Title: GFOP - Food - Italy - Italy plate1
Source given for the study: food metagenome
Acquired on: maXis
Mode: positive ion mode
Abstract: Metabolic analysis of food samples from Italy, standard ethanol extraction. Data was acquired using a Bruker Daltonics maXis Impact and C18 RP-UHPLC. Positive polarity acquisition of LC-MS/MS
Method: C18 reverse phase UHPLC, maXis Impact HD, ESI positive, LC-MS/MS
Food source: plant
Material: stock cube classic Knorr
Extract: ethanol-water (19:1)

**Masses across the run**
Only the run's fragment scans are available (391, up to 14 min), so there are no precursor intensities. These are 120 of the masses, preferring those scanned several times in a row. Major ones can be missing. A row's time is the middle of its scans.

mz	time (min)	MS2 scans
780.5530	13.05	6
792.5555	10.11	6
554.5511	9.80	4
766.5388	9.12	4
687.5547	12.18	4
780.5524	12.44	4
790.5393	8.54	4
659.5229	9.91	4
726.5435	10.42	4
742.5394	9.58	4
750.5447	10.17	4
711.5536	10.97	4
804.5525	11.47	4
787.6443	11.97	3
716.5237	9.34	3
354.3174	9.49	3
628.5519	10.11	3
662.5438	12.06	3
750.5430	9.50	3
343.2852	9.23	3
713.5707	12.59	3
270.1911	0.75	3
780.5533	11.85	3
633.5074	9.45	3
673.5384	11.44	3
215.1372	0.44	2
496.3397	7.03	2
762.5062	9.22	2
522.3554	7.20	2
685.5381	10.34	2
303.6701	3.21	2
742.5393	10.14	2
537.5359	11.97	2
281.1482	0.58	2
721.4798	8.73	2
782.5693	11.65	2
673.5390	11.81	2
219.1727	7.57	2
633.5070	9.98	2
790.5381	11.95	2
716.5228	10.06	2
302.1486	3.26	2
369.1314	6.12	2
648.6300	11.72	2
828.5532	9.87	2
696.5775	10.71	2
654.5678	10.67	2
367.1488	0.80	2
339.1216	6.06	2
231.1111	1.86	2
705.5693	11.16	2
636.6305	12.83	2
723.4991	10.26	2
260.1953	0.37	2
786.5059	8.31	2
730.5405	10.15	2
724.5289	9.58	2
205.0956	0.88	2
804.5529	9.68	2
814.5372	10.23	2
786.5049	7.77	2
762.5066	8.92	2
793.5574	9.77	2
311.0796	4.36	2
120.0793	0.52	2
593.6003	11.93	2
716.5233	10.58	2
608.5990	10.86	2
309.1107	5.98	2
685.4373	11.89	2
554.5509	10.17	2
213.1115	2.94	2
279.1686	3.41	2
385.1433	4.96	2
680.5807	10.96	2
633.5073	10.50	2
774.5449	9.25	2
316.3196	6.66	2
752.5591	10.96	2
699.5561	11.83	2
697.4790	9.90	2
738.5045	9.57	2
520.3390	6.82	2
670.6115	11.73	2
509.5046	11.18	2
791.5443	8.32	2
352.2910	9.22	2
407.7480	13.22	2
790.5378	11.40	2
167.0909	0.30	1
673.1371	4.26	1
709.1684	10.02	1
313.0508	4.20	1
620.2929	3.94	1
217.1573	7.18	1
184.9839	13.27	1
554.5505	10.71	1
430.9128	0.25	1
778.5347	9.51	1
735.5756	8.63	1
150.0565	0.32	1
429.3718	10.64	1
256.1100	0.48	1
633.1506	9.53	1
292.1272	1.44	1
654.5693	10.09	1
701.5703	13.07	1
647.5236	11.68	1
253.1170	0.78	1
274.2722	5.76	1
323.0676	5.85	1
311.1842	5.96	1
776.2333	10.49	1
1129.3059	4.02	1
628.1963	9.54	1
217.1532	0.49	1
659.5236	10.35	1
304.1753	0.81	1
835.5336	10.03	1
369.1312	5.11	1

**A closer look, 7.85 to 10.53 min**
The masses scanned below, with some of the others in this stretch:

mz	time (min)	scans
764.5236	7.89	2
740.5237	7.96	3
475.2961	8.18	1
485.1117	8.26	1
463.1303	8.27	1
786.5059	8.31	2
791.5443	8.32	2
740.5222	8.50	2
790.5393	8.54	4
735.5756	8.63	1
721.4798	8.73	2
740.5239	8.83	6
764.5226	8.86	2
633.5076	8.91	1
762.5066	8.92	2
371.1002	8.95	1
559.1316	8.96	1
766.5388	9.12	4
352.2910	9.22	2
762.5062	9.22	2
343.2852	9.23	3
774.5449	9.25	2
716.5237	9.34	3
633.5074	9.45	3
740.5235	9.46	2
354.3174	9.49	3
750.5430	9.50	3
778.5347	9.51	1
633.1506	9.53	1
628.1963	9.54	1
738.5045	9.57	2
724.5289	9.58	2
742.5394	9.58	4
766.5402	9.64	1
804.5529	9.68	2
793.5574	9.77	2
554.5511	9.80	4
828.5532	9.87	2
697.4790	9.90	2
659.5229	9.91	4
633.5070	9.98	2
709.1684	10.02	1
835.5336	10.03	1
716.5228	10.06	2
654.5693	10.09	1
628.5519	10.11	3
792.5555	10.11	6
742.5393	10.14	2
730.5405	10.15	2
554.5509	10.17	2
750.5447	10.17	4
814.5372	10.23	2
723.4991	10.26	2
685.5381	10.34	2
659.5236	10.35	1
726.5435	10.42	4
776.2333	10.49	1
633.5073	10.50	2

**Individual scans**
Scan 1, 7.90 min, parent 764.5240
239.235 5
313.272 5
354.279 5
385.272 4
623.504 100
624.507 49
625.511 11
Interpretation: Ion formula C43H75NO8P+; adduct and structure open.

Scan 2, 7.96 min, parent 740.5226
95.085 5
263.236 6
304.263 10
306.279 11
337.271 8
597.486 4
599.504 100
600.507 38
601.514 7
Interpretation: Ion formula C41H75NO8P+; adduct and structure open.

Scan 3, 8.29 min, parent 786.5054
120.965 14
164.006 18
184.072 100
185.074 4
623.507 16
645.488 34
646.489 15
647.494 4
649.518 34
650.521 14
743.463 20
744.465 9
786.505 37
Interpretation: Best ion formula, uncertain: C43H74NNaO8P+. Likely class: Glycerophospholipids.
Peak formulas, by exact mass: 164.006 C2H8NNaO4P+; 623.507 C38H72O4P+; 743.463 C41H69NaO8P+; 786.505 precursor

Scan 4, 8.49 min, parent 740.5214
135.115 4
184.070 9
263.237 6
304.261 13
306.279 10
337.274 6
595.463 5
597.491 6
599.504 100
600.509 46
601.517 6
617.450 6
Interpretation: Ion formula C41H75NO8P+; adduct and structure open.

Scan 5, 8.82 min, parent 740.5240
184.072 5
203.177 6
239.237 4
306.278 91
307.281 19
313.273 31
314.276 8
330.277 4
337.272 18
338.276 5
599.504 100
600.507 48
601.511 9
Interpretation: Ion formula C41H75NO8P+; adduct and structure open.
Peak formulas, by exact mass: 203.177 C15H23+; 239.237 C16H31O+; 306.278 C20H36NO+; 313.273 C19H37O3+; 330.277 C22H36NO+; 337.272 C21H37O3+

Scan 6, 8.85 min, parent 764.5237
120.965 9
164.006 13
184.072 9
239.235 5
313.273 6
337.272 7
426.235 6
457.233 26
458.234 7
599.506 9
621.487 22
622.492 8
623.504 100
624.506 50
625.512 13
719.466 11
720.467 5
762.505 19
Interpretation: Best ion formula, uncertain: C43H75NO8P+.

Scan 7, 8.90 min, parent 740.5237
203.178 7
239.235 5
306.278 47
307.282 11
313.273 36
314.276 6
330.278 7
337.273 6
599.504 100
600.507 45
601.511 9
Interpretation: Ion formula C41H75NO8P+; adduct and structure open. Likely class: Glycerophospholipids.
Peak formulas, by exact mass: 203.178 C15H23+; 239.235 C16H31O+; 306.278 C20H36NO+; 313.273 C19H37O3+; 330.278 C22H36NO+

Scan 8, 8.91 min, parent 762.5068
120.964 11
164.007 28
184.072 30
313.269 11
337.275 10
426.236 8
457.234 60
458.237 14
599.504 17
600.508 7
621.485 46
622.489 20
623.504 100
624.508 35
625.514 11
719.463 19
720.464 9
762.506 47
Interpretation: Ion formula C41H74NNaO8P+; adduct and structure open.
Peak formulas, by exact mass: 164.007 C2H8NNaO4P+; 313.269 C19H37O3+; 457.234 C23H38O7P+; 719.463 C39H69NaO8P+; 762.506 precursor

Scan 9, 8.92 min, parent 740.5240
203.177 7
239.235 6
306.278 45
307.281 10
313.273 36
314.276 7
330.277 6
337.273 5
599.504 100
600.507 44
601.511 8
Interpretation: Ion formula C41H75NO8P+; adduct and structure open.
Peak formulas, by exact mass: 203.177 C15H23+; 239.235 C16H31O+; 306.278 C20H36NO+; 330.277 C22H36NO+

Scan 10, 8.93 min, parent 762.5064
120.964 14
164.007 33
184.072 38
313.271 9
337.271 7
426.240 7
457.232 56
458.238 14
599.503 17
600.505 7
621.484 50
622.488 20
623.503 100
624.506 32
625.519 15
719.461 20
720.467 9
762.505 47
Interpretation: Best ion formula, uncertain: C41H74NNaO8P+.
Peak formulas, by exact mass: 164.007 C2H8NNaO4P+; 313.271 C19H37O3+; 458.238 C24H38NNaO4P+; 599.503 C39H67O4+; 719.461 C39H69NaO8P+; 762.505 precursor

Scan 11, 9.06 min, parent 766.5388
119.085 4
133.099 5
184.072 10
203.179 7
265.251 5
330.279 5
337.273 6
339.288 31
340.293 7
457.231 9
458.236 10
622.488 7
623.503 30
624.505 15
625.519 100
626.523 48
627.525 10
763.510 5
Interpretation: Ion formula C43H77NO8P+; adduct and structure open.
Peak formulas, by exact mass: 119.085 C9H11+; 133.099 C10H13+; 184.072 C5H15NO4P+; 203.179 C15H23+; 265.251 C18H33O+; 330.279 C22H36NO+; 457.231 C23H38O7P+; 622.488 C37H69NO4P+

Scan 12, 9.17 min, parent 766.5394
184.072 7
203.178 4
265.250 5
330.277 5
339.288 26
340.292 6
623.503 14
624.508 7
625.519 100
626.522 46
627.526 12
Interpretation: Ion formula C43H77NO8P+; adduct and structure open.

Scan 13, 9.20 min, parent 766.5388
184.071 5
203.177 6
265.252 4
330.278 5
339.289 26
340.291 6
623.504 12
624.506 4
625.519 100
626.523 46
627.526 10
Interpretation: Ion formula C43H77NO8P+; adduct and structure open.

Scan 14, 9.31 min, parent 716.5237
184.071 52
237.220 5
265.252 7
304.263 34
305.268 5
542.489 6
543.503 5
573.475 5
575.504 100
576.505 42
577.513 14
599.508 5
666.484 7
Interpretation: Ion formula C39H75NO8P+; adduct and structure open.
Peak formulas, by exact mass: 184.071 C5H15NO4P+; 237.220 C16H29O+; 265.252 C18H33O+; 304.263 C20H34NO+; 542.489 C36H64NO2+; 577.513 C37H69O4+; 599.508 C36H72O4P+

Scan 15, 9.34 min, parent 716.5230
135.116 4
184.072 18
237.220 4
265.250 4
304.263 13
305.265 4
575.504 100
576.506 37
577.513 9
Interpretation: Ion formula C39H75NO8P+; adduct and structure open.

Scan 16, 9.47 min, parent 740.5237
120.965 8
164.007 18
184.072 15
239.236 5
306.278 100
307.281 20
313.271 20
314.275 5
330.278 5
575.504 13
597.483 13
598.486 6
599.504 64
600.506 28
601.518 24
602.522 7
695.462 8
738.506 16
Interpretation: Best ion formula, uncertain: C41H75NO8P+. This scan alone may not settle the call.
Peak formulas, by exact mass: 239.236 C16H31O+; 306.278 C20H36NO+; 313.271 C19H37O3+; 330.278 C22H36NO+; 601.518 C39H69O4+; 695.462 C39H68O8P+

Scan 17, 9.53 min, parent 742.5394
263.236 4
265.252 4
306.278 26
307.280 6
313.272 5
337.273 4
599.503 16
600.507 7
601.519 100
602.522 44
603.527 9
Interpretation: Ion formula C41H77NO8P+; adduct and structure open.

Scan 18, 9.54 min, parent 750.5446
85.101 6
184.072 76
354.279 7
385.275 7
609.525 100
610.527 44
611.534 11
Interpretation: Ion formula C43H77NO7P+; adduct and structure open. Likely class: Glycerophospholipids.
Peak formulas, by exact mass: 85.101 C6H13+; 354.279 C24H36NO+; 611.534 C41H71O3+

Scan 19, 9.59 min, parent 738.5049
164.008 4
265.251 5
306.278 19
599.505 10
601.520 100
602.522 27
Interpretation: Best ion formula, uncertain: C39H74NNaO8P+.

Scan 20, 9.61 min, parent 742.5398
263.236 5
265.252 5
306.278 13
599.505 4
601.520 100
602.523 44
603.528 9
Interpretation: Ion formula C41H77NO8P+; adduct and structure open.

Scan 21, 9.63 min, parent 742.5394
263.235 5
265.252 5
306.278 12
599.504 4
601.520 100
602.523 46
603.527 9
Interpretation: Ion formula C41H77NO8P+; adduct and structure open.

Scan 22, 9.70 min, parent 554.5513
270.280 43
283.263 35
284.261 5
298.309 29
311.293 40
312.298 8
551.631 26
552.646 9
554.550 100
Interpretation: Ion formula C35H72NO3+; adduct and structure open.
Peak formulas, by exact mass: 283.263 C18H35O2+; 298.309 C19H40NO+; 311.293 C20H39O2+; 554.550 precursor

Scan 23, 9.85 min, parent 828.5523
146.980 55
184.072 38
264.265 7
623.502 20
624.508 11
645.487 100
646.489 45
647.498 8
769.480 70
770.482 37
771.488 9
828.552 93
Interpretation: Ion formula C46H80NNaO8P+; adduct and structure open.

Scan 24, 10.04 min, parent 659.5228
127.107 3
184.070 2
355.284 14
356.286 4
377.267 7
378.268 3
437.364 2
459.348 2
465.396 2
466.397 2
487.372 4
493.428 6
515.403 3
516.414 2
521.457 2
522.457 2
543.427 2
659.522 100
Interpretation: Best ion formula, uncertain: C39H72NaO6+.
Peak formulas, by exact mass: 355.284 C21H39O4+; 487.372 C29H52NaO4+; 493.428 C33H58NaO+; 515.403 C31H56NaO4+; 521.457 C33H61O4+; 543.427 C33H60NaO4+; 659.522 precursor

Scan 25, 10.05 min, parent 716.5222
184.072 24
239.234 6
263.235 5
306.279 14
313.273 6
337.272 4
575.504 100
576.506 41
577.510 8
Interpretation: Ion formula C39H75NO8P+; adduct and structure open.

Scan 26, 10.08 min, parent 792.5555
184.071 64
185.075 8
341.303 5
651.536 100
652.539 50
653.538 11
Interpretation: Ion formula C45H79NO8P+; adduct and structure open.
Peak formulas, by exact mass: 184.071 C5H15NO4P+; 341.303 C21H41O3+

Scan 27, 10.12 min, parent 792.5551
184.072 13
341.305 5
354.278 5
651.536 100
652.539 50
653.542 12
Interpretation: Ion formula C45H79NO8P+; adduct and structure open.

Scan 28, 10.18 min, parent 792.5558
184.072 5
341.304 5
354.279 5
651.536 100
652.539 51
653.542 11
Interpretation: Ion formula C45H79NO8P+; adduct and structure open.

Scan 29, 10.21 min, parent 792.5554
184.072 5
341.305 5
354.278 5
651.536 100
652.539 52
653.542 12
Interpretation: Ion formula C45H79NO8P+; adduct and structure open.

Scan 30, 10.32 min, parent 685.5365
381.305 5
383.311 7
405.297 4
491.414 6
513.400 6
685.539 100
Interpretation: Best ion formula, uncertain: C43H73O6+.

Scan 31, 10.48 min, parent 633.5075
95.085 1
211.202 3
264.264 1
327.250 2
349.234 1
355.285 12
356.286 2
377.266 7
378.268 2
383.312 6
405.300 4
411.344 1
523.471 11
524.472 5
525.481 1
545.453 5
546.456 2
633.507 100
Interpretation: Ion formula C37H70NaO6+; adduct and structure open.
Peak formulas, by exact mass: 95.085 C7H11+; 211.202 C14H27O+; 349.234 C19H34NaO4+; 377.266 C21H38NaO4+; 523.471 C33H63O4+; 525.481 C33H65O4+; 633.507 precursor

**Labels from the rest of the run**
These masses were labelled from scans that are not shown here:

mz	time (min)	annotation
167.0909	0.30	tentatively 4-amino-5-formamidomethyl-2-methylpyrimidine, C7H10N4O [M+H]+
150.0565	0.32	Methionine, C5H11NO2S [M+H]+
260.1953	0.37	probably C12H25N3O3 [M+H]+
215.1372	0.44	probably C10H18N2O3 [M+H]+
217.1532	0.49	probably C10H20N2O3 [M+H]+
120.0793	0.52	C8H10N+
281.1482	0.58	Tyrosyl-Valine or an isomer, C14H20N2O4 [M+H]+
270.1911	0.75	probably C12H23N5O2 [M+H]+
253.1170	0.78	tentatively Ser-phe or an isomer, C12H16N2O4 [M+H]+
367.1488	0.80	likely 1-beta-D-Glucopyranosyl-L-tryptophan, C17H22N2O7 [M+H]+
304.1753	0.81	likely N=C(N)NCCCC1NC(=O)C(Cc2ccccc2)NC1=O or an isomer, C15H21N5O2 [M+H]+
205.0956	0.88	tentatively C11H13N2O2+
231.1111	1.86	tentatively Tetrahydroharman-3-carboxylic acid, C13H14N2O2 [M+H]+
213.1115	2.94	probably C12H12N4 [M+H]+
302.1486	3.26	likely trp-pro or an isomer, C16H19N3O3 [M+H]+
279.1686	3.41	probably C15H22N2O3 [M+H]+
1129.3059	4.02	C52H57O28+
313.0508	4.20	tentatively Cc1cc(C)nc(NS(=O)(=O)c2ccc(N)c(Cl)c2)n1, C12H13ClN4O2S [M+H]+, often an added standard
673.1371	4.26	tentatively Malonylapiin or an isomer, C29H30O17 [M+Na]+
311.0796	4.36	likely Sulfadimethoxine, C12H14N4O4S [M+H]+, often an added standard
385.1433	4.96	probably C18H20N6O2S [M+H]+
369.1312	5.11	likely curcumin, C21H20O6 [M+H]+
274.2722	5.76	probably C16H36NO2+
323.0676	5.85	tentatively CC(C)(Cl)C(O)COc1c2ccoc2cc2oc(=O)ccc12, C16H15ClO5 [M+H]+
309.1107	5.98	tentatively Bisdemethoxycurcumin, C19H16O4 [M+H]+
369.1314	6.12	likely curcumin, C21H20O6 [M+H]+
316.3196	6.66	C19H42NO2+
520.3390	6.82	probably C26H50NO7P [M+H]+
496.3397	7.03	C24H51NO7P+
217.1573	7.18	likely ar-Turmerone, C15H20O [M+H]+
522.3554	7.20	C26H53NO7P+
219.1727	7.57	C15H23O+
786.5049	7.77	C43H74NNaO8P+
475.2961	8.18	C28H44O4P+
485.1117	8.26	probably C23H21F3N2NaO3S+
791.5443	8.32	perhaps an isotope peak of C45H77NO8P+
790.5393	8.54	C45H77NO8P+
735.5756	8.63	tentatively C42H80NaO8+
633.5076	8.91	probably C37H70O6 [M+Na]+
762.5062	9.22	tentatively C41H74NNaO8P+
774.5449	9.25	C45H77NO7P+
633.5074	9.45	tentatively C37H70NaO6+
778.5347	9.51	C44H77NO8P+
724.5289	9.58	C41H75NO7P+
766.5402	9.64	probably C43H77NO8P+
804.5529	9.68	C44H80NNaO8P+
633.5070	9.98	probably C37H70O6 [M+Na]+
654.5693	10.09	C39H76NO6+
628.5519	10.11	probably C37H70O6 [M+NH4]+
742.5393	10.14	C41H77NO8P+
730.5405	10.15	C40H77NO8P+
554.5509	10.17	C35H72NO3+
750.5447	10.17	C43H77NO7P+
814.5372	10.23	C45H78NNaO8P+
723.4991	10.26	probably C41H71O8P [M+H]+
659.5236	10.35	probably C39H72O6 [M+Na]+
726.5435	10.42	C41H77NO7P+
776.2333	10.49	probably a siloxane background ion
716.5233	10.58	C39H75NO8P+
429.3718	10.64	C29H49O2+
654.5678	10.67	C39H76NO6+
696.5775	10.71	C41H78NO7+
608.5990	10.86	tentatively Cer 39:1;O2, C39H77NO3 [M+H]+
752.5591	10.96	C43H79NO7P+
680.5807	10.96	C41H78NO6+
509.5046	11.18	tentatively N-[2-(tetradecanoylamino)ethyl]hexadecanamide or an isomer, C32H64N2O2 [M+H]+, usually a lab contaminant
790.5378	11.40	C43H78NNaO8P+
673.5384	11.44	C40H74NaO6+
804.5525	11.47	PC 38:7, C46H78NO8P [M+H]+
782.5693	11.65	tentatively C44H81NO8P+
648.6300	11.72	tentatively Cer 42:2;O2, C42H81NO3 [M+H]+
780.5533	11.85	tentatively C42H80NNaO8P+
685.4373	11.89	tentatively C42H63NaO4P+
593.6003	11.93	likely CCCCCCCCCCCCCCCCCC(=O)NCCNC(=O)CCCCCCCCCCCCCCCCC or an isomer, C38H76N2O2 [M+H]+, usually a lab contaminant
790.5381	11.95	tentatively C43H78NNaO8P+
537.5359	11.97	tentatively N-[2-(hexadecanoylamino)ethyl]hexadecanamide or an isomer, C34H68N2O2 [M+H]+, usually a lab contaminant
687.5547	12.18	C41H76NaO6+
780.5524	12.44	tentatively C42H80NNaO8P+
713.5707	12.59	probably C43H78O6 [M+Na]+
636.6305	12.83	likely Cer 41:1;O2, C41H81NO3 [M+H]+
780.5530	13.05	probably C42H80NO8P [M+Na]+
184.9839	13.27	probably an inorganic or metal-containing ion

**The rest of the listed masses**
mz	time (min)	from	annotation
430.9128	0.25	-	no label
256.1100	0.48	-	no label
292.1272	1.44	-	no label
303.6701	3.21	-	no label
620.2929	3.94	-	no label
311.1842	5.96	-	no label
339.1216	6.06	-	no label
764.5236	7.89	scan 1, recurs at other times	probably C43H75NO8P+ (perhaps background, or a peak's tail)
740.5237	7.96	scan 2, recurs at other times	probably C41H75NO8P+ (perhaps background, or a peak's tail)
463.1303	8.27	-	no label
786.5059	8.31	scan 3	tentatively C43H74NNaO8P+
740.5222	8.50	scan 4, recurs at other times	probably C41H75NO8P+ (perhaps background, or a peak's tail)
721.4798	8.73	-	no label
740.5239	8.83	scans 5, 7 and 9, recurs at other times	C41H75NO8P+ (perhaps background, or a peak's tail)
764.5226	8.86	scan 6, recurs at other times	tentatively C43H75NO8P+ (perhaps background, or a peak's tail)
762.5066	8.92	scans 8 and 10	C41H74NNaO8P+
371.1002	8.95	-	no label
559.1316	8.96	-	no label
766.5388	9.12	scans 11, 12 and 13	C43H77NO8P+
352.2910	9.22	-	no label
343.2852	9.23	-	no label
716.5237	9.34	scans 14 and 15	C39H75NO8P+
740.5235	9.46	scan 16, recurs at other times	tentatively C41H75NO8P+ (perhaps background, or a peak's tail)
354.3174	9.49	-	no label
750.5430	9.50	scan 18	C43H77NO7P+
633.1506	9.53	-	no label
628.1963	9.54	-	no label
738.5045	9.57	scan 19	tentatively C39H74NNaO8P+
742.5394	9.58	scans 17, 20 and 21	probably C41H77NO8P+
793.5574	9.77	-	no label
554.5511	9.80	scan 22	C35H72NO3+
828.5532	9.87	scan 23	probably C46H80NNaO8P+
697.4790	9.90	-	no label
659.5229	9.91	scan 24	tentatively C39H72NaO6+
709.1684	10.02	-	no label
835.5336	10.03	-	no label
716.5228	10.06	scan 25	probably C39H75NO8P+
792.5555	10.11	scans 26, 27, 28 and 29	C45H79NO8P+
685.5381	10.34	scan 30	tentatively C43H73O6+
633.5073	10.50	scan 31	C37H70NaO6+
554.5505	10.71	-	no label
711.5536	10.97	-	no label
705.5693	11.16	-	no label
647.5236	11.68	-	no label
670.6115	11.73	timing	probably [M+Na]+ of the molecule that gives 648.6300 (tentatively Cer 42:2;O2)
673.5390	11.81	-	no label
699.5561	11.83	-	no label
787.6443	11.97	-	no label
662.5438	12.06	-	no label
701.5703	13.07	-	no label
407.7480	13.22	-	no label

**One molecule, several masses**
- At 11.72 min, 2 masses probably come from one molecule, tentatively Cer 42:2;O2 (C42H81NO3): 648.6300 [M+H]+ and 670.6115 [M+Na]+.